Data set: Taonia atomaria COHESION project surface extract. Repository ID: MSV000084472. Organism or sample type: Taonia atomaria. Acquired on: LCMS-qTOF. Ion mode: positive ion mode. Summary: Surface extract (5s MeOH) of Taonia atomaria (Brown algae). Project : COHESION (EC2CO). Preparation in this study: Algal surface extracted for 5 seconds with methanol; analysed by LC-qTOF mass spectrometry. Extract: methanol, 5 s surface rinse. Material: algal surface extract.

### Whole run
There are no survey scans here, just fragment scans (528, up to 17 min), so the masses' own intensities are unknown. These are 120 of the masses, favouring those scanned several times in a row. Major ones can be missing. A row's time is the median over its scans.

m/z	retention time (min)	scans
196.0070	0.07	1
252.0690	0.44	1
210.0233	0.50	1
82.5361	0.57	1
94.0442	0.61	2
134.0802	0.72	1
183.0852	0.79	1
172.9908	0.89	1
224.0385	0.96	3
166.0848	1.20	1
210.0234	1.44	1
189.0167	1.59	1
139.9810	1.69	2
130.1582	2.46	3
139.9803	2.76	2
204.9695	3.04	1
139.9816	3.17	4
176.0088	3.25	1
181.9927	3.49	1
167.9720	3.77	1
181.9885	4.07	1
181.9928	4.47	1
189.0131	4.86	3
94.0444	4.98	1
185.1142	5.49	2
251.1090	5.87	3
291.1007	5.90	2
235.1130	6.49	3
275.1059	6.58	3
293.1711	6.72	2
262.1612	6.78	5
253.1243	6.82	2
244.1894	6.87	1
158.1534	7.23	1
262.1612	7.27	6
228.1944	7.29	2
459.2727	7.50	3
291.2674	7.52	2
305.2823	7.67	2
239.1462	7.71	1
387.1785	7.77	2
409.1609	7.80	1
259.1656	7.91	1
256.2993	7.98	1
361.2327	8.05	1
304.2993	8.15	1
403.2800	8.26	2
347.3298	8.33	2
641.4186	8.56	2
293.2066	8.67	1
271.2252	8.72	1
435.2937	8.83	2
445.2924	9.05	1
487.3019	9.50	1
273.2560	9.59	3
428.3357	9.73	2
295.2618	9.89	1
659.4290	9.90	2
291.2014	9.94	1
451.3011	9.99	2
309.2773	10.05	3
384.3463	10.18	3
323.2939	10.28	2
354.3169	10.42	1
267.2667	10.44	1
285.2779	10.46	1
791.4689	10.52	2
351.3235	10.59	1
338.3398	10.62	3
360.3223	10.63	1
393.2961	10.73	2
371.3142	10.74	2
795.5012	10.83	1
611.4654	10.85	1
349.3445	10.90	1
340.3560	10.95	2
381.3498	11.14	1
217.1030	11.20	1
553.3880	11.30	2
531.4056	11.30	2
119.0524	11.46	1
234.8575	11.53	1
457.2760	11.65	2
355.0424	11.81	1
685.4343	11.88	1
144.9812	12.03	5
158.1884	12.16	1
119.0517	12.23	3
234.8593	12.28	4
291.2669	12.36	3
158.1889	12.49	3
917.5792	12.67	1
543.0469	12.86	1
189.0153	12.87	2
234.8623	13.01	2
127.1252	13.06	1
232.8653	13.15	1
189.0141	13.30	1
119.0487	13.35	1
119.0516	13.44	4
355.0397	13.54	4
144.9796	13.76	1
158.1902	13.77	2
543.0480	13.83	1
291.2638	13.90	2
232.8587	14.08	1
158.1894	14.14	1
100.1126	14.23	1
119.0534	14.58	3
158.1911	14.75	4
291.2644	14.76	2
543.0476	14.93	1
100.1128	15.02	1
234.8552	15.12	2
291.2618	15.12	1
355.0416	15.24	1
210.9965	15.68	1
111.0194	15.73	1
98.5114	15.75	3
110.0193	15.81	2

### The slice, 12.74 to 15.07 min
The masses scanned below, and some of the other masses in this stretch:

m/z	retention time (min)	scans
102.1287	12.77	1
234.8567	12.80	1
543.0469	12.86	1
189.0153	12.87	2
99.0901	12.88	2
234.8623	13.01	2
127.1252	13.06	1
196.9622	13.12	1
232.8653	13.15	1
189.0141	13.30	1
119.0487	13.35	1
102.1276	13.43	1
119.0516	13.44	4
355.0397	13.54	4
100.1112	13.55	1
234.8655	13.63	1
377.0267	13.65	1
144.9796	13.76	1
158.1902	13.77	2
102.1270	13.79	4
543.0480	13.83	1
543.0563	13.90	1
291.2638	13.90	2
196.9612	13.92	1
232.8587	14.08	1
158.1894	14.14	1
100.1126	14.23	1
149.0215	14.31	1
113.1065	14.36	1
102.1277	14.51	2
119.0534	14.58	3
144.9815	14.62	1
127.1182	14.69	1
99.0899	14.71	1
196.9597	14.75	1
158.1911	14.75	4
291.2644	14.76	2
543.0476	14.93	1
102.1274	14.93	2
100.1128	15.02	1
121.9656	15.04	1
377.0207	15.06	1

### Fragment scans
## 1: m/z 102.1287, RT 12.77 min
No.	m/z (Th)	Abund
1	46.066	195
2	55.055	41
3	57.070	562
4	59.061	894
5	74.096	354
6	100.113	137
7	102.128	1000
Likely formula C6H15N ([M+H]+, ion C6H16N+). Confidence 0.90. Class: Organonitrogen compounds.
Peaks: m/z 102.128 C6H16N+ precursor; m/z 74.096 C4H12N+; m/z 57.070 C4H9+; m/z 55.055 C4H7+; m/z 46.066 C2H8N+
Structure candidates for C6H15N [M+H]+, most likely first: Triethylamine, CCN(CC)CC, p=15%; N,N-dimethylbutylamine, CCCCN(C)C, p=15%; other, p=70%

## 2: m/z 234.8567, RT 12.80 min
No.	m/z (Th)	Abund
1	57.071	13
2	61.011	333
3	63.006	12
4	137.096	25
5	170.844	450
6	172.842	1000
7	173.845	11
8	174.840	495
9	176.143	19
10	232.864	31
Likely inorganic or metal-containing ion. Confidence 0.80.

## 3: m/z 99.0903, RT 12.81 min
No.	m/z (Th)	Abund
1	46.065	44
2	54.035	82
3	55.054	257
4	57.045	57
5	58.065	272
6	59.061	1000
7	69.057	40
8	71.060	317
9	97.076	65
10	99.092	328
Likely formula C5H10N2 ([M+H]+, ion C5H11N2+). Confidence 0.92.
Peaks: m/z 99.092 C5H11N2+ precursor; m/z 71.060 C3H7N2+; m/z 59.061 C2H7N2+; m/z 58.065 C3H8N+; m/z 57.045 C2H5N2+; m/z 55.054 C4H7+; m/z 46.065 C2H8N+

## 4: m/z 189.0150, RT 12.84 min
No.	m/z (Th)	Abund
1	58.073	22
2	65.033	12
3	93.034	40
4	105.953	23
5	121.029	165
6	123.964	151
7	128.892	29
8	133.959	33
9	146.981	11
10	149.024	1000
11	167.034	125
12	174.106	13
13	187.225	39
Likely formula C8H6O4 ([M+Na]+, ion C8H6NaO4+). Confidence 0.98.
Peaks: m/z 149.024 C8H5O3+; m/z 121.029 C7H5O2+
Structure candidates for C8H6O4 [M+Na]+, most likely first: Terephthalic acid, O=C(O)c1ccc(C(=O)O)cc1, p=38%; Piperonylic Acid, O=C(O)c1ccc2c(c1)OCO2, p=3%; 3-(5-formylfuran-2-yl)prop-2-enoic acid, O=Cc1ccc(C=CC(=O)O)o1, p=3%; other, p=56%

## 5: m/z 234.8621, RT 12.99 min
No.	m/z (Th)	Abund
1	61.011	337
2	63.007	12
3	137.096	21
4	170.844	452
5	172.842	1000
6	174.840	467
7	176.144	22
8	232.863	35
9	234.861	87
Likely inorganic or metal-containing ion. Confidence 0.80.

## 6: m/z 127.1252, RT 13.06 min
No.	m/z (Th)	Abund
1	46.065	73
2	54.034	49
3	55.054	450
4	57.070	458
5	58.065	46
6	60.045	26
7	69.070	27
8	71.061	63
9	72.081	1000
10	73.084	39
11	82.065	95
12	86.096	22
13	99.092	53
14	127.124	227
Fragments with one fitting formula: 99.092 C5H11N2+, 71.061 C3H7N2+, 57.070 C4H9+, 46.065 C2H8N+.

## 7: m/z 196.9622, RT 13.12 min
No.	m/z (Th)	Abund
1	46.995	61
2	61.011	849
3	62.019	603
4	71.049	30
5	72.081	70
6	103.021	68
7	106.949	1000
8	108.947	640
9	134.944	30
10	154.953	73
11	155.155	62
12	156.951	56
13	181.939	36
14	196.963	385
Ion formula probably C5H10BrOS+. Confidence 0.61.
Peaks: m/z 196.963 C5H10BrOS+ precursor; m/z 154.953 C3H8BrS+; m/z 106.949 C2H4Br+; m/z 103.021 C4H7OS+; m/z 61.011 C2H5S+; m/z 46.995 CH3S+
Structure candidates for C5H10BrOS [M]+, most likely first: C[S+](C)CC(=O)CBr (in silico), p=5%; CC(Br)C(=O)[S+](C)C (in silico), p=4%; CC(=O)C(Br)[S+](C)C (in silico), p=3%; other, p=88%

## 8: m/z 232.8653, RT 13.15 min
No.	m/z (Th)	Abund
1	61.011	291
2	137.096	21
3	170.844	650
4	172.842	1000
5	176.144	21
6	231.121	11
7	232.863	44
Likely inorganic or metal-containing ion. Confidence 0.80.

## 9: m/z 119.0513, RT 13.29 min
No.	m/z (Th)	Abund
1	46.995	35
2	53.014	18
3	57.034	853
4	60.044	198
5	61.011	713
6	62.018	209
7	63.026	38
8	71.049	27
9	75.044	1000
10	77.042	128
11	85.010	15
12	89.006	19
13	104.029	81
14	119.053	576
The ion is C5H11OS+. Confidence 0.98. Class: Organooxygen compounds.
Peaks: m/z 119.053 C5H11OS+ precursor; m/z 77.042 C3H9S+; m/z 61.011 C2H5S+; m/z 57.034 C3H5O+

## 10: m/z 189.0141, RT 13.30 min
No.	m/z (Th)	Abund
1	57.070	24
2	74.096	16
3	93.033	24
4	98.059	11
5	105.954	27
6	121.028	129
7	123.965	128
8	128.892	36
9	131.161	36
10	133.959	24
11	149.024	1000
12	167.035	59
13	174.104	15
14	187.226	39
Likely formula C8H6O4 ([M+Na]+, ion C8H6NaO4+). Confidence 0.98.
Peaks: m/z 149.024 C8H5O3+; m/z 121.028 C7H5O2+
Structure candidates for C8H6O4 [M+Na]+, most likely first: Terephthalic acid, O=C(O)c1ccc(C(=O)O)cc1, p=38%; Piperonylic Acid, O=C(O)c1ccc2c(c1)OCO2, p=3%; 3-(5-formylfuran-2-yl)prop-2-enoic acid, O=Cc1ccc(C=CC(=O)O)o1, p=3%; other, p=56%

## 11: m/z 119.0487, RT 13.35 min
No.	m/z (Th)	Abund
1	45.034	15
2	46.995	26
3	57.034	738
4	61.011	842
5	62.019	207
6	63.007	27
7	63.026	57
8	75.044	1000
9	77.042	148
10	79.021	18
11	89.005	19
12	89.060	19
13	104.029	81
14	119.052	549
Likely formula C5H10OS ([M+H]+, ion C5H11OS+). Confidence 0.86.
Peaks: m/z 119.052 C5H11OS+ precursor; m/z 77.042 C3H9S+; m/z 63.026 C2H7S+; m/z 61.011 C2H5S+; m/z 57.034 C3H5O+

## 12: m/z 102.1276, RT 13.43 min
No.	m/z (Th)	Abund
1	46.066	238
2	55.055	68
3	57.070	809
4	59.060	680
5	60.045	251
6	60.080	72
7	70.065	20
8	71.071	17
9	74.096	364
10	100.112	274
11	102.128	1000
Likely formula C6H15N ([M+H]+, ion C6H16N+). Confidence 0.99. Class: Organonitrogen compounds.
Peaks: m/z 102.128 C6H16N+ precursor; m/z 74.096 C4H12N+; m/z 60.080 C3H10N+; m/z 57.070 C4H9+; m/z 55.055 C4H7+; m/z 46.066 C2H8N+
Structure candidates for C6H15N [M+H]+, most likely first: N,N-dimethylbutylamine, CCCCN(C)C, p=36%; Triethylamine, CCN(CC)CC, p=11%; hexylamine, CCCCCCN, p=4%; other, p=49%

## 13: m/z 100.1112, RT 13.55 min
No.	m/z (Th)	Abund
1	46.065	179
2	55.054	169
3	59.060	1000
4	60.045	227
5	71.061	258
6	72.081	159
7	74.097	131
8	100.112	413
Likely formula C6H13N ([M+H]+, ion C6H14N+). Some main peaks are unassigned, so the spectrum may be mixed.

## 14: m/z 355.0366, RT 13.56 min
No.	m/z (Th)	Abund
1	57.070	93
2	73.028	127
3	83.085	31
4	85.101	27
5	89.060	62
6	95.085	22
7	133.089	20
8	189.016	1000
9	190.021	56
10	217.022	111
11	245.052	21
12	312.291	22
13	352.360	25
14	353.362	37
Fragments with one fitting formula: 89.060 C4H9O2+, 73.028 C3H5O2+, 57.070 C4H9+.

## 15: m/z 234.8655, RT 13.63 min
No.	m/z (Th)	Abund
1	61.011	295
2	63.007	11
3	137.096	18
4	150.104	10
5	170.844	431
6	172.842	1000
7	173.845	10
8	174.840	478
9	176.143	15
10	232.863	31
Likely inorganic or metal-containing ion. Confidence 0.80.

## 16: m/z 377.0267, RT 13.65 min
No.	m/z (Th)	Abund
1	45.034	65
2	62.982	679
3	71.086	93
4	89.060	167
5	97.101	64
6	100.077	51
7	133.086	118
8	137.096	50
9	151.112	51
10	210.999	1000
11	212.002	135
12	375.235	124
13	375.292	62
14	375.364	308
Fragments with one fitting formula: 151.112 C10H15O+, 133.086 C6H13O3+, 97.101 C7H13+, 89.060 C4H9O2+, 71.086 C5H11+, 45.034 C2H5O+. Often a marker: 89.060 (polyethylene glycol unit); isomers are possible.

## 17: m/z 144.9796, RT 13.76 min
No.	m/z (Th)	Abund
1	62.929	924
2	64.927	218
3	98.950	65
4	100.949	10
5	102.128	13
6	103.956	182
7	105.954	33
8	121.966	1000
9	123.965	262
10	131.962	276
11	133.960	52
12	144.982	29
Likely inorganic or metal-containing ion. Confidence 0.80.

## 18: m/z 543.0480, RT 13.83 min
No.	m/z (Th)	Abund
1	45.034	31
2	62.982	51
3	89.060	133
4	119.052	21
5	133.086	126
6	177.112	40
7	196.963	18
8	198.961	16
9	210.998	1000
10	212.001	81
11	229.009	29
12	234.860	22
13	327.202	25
Tentative formulas, best first: C25H20O10PS+, score 0.74. Top candidate: [M+H]+ of C25H19O10PS. Fragments with one fitting formula: 89.060 C4H9O2+.

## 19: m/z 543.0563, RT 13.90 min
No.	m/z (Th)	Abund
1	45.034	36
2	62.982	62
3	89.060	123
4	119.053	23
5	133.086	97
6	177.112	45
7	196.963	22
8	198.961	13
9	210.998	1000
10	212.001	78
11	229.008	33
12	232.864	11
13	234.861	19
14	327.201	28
Tentative formulas, best first: C23H21ClN2NaO8S+, score 0.12. Fragments with one fitting formula: 89.060 C4H9O2+.

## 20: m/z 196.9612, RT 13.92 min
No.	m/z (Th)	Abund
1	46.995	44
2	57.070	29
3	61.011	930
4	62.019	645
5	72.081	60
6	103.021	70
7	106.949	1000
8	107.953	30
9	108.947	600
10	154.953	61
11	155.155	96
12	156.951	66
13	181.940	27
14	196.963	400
Ion formula probably C5H10BrOS+. Confidence 0.61.
Peaks: m/z 196.963 C5H10BrOS+ precursor; m/z 154.953 C3H8BrS+; m/z 106.949 C2H4Br+; m/z 103.021 C4H7OS+; m/z 61.011 C2H5S+; m/z 46.995 CH3S+
Structure candidates for C5H10BrOS [M]+, most likely first: C[S+](C)CC(=O)CBr (in silico), p=5%; CC(Br)C(=O)[S+](C)C (in silico), p=4%; CC(=O)C(Br)[S+](C)C (in silico), p=3%; other, p=88%

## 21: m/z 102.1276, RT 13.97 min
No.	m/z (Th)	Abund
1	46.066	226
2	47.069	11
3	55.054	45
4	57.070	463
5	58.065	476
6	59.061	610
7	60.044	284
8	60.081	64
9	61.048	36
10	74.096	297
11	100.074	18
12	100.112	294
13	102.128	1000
Likely formula C6H15N ([M+H]+, ion C6H16N+). Confidence 0.90.
Peaks: m/z 102.128 C6H16N+ precursor; m/z 74.096 C4H12N+; m/z 60.081 C3H10N+; m/z 58.065 C3H8N+; m/z 57.070 C4H9+; m/z 55.054 C4H7+; m/z 46.066 C2H8N+
Structure candidates for C6H15N [M+H]+, most likely first: N,N-dimethylbutylamine, CCCCN(C)C, p=39%; Triethylamine, CCN(CC)CC, p=24%; other, p=37%

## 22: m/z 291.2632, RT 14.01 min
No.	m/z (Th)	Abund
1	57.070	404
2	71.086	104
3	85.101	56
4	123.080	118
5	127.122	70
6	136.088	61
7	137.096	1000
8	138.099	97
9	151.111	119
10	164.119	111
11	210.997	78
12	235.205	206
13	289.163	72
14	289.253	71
Ion formula probably C20H35O+. Confidence 0.79.
Peaks: m/z 235.205 C16H27O+; m/z 164.119 C11H16O+•; m/z 151.111 C10H15O+; m/z 137.096 C9H13O+; m/z 123.080 C8H11O+; m/z 85.101 C6H13+; m/z 71.086 C5H11+; m/z 57.070 C4H9+

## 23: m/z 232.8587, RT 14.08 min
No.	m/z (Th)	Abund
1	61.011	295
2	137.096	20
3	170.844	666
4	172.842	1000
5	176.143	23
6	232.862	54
Likely inorganic or metal-containing ion. Confidence 0.80.

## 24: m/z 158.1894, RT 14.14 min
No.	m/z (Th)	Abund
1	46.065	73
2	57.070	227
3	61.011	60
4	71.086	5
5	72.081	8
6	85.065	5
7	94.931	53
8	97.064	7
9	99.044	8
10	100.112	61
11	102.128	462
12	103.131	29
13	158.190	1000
Likely formula C10H23N ([M+H]+, ion C10H24N+). Confidence 0.89. Class: Organonitrogen compounds.
Peaks: m/z 158.190 C10H24N+ precursor; m/z 102.128 C6H16N+; m/z 100.112 C6H14N+; m/z 57.070 C4H9+; m/z 46.065 C2H8N+
Structure candidates for C10H23N [M+H]+, most likely first: N-butyl-N-ethylbutan-1-amine, CCCCN(CC)CCCC, p=8%; N,N-dipropylbutan-1-amine, CCCCN(CCC)CCC, p=6%; other, p=86%

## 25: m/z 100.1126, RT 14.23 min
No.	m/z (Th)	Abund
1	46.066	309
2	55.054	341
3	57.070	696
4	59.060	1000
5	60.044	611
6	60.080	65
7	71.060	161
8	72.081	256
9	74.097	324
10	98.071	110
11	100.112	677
Likely formula C6H13N ([M+H]+, ion C6H14N+). Confidence 0.84.
Peaks: m/z 100.112 C6H14N+ precursor; m/z 74.097 C4H12N+; m/z 72.081 C4H10N+; m/z 60.080 C3H10N+; m/z 57.070 C4H9+; m/z 55.054 C4H7+; m/z 46.066 C2H8N+

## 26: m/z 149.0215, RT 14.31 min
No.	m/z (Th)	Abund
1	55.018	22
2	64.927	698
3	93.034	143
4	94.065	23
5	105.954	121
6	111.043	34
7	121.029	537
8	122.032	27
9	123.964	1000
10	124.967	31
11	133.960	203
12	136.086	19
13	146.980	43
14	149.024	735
The ion is C8H5O3+. Some main peaks are unassigned, so the spectrum may be mixed.

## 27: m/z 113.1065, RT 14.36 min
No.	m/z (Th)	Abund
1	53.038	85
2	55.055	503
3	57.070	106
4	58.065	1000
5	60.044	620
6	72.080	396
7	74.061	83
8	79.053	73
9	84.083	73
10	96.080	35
The ion is C6H13N2+. Confidence 0.99.
Peaks: m/z 72.080 C4H10N+; m/z 58.065 C3H8N+; m/z 57.070 C4H9+; m/z 55.055 C4H7+; m/z 53.038 C4H5+

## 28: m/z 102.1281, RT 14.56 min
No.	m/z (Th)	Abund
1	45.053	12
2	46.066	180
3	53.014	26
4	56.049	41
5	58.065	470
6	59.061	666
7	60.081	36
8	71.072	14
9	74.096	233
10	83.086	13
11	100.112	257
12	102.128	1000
Likely formula C6H15N ([M+H]+, ion C6H16N+).

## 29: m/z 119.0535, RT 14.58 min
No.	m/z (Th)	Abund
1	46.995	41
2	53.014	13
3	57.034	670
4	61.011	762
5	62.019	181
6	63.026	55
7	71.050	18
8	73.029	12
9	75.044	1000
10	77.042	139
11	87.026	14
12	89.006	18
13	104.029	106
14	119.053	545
Likely formula C5H10OS ([M+H]+, ion C5H11OS+). Confidence 0.86.
Peaks: m/z 119.053 C5H11OS+ precursor; m/z 77.042 C3H9S+; m/z 63.026 C2H7S+; m/z 61.011 C2H5S+; m/z 57.034 C3H5O+; m/z 46.995 CH3S+

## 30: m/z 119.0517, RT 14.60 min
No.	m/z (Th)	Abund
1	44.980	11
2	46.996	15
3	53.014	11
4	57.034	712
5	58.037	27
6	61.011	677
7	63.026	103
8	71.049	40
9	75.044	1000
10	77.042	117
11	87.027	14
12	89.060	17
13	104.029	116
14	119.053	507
The ion is C5H11OS+. Confidence 0.98. Class: Organooxygen compounds.
Peaks: m/z 119.053 C5H11OS+ precursor; m/z 77.042 C3H9S+; m/z 63.026 C2H7S+; m/z 61.011 C2H5S+; m/z 57.034 C3H5O+

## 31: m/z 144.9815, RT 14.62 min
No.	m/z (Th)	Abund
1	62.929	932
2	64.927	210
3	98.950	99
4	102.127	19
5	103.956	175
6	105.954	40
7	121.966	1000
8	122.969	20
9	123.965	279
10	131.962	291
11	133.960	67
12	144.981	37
Likely inorganic or metal-containing ion. Confidence 0.80.

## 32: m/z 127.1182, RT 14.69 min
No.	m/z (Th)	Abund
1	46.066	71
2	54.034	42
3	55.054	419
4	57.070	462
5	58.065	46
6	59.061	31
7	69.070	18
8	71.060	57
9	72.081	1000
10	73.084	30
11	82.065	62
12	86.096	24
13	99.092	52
No confident match or formula.

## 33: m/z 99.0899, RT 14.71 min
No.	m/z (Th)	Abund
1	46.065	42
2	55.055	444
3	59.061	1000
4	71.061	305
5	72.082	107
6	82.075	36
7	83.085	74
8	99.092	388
Likely formula C5H10N2 ([M+H]+, ion C5H11N2+). Confidence 0.87. Class: Organonitrogen compounds.
Peaks: m/z 99.092 C5H11N2+ precursor; m/z 72.082 C4H10N+; m/z 71.061 C3H7N2+; m/z 59.061 C2H7N2+; m/z 55.055 C4H7+; m/z 46.065 C2H8N+

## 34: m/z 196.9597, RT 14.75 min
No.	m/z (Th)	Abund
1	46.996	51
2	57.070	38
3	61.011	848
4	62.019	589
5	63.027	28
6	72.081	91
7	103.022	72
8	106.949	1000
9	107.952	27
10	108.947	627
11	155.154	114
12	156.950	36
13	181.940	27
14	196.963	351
Unassigned.

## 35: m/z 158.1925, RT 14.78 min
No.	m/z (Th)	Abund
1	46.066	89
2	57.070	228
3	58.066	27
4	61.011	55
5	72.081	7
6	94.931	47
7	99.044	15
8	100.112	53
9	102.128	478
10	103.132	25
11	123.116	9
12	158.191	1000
Fragments with one fitting formula: 102.128 C6H16N+, 100.112 C6H14N+, 58.066 C3H8N+, 57.070 C4H9+, 46.066 C2H8N+.

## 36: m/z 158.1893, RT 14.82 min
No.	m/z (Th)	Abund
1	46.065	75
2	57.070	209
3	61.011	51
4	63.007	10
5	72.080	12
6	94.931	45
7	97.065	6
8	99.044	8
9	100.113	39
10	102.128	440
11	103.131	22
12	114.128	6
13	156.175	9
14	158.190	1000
Likely formula C10H23N ([M+H]+, ion C10H24N+). Confidence 0.89. Class: Organonitrogen compounds.
Peaks: m/z 158.190 C10H24N+ precursor; m/z 102.128 C6H16N+; m/z 100.113 C6H14N+; m/z 57.070 C4H9+; m/z 46.065 C2H8N+
Structure candidates for C10H23N [M+H]+, most likely first: N-butyl-N-ethylbutan-1-amine, CCCCN(CC)CCCC, p=8%; N,N-dipropylbutan-1-amine, CCCCN(CCC)CCC, p=6%; other, p=86%

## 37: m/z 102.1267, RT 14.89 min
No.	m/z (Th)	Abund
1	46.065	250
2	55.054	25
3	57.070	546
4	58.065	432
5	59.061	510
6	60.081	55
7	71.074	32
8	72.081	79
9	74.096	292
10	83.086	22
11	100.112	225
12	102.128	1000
Likely formula C6H15N ([M+H]+, ion C6H16N+). Confidence 0.87. Class: Organonitrogen compounds.
Peaks: m/z 102.128 C6H16N+ precursor; m/z 74.096 C4H12N+; m/z 72.081 C4H10N+; m/z 60.081 C3H10N+; m/z 58.065 C3H8N+; m/z 57.070 C4H9+; m/z 55.054 C4H7+; m/z 46.065 C2H8N+
Structure candidates for C6H15N [M+H]+, most likely first: Triethylamine, CCN(CC)CC, p=13%; hexylamine, CCCCCCN, p=12%; N,N-dimethylbutylamine, CCCCN(C)C, p=12%; methanidyl(pentan-2-yl)azanium, [CH2-][NH2+]C(C)CCC, p=8%; other, p=55%

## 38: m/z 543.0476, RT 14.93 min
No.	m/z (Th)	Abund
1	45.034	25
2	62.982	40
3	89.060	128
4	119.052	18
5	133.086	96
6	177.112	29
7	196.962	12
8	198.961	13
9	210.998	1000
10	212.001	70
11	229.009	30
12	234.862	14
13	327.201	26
Fragments with one fitting formula: 133.086 C6H13O3+, 89.060 C4H9O2+.

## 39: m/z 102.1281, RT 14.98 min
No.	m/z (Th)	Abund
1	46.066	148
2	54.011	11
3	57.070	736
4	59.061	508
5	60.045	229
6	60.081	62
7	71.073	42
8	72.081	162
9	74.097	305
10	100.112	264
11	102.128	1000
Likely formula C6H15N ([M+H]+, ion C6H16N+). Confidence 0.91. Class: Organonitrogen compounds.
Peaks: m/z 102.128 C6H16N+ precursor; m/z 74.097 C4H12N+; m/z 72.081 C4H10N+; m/z 60.081 C3H10N+; m/z 57.070 C4H9+; m/z 46.066 C2H8N+
Structure candidates for C6H15N [M+H]+, most likely first: N,N-dimethylbutylamine, CCCCN(C)C, p=39%; Triethylamine, CCN(CC)CC, p=24%; other, p=37%

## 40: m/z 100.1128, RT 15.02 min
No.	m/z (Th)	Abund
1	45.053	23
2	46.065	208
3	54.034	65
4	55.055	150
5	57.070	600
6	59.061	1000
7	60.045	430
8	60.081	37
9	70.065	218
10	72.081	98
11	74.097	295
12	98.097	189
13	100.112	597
Likely formula C6H13N ([M+H]+, ion C6H14N+).

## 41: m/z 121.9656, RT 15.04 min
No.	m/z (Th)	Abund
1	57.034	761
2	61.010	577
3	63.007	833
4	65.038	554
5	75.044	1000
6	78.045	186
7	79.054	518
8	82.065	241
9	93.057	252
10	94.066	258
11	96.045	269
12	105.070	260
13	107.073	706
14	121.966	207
Unknown.

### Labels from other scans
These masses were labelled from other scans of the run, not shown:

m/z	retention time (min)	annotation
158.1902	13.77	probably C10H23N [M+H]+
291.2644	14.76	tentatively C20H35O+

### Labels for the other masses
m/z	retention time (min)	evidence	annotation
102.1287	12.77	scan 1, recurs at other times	probably C6H15N [M+H]+ (perhaps background, or a peak's tail)
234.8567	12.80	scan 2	probably an inorganic or metal-containing ion
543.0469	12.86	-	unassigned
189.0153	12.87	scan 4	probably C8H6O4 [M+Na]+
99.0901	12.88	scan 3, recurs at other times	probably C5H10N2 [M+H]+ (perhaps background, or a peak's tail)
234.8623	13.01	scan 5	probably an inorganic or metal-containing ion
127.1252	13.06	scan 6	unassigned
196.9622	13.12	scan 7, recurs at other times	tentatively C5H10BrOS+ (perhaps background, or a peak's tail)
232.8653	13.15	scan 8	probably an inorganic or metal-containing ion
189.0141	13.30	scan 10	probably C8H6O4 [M+Na]+
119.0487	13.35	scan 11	probably C5H10OS [M+H]+
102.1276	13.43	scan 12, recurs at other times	probably C6H15N [M+H]+ (perhaps background, or a peak's tail)
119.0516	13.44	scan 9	C5H11OS+
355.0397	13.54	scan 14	unassigned
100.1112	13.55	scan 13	probably C6H13N [M+H]+ (the spectrum may be mixed)
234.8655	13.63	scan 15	probably an inorganic or metal-containing ion
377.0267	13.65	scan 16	unassigned
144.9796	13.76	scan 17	probably an inorganic or metal-containing ion
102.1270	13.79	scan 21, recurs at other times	probably C6H15N [M+H]+ (perhaps background, or a peak's tail)
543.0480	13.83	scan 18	unassigned
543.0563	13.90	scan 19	unassigned
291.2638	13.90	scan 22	tentatively C20H35O+
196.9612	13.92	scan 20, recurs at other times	tentatively C5H10BrOS+ (perhaps background, or a peak's tail)
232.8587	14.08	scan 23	probably an inorganic or metal-containing ion
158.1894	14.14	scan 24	probably C10H23N [M+H]+
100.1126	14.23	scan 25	probably C6H13N [M+H]+
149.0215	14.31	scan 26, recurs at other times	probably C8H5O3+ (the spectrum may be mixed) (perhaps background, or a peak's tail)
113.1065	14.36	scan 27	C6H13N2+
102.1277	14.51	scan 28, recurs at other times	probably C6H15N [M+H]+ (perhaps background, or a peak's tail)
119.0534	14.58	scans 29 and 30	probably C5H10OS [M+H]+
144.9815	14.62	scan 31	probably an inorganic or metal-containing ion
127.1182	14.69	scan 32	unassigned
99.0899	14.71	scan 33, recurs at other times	probably C5H10N2 [M+H]+ (perhaps background, or a peak's tail)
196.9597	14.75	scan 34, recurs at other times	unassigned (perhaps background, or a peak's tail)
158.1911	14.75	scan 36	probably C10H23N [M+H]+
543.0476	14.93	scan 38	unassigned
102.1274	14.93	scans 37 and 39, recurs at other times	probably C6H15N [M+H]+ (perhaps background, or a peak's tail)
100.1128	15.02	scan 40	probably C6H13N [M+H]+
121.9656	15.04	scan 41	unassigned
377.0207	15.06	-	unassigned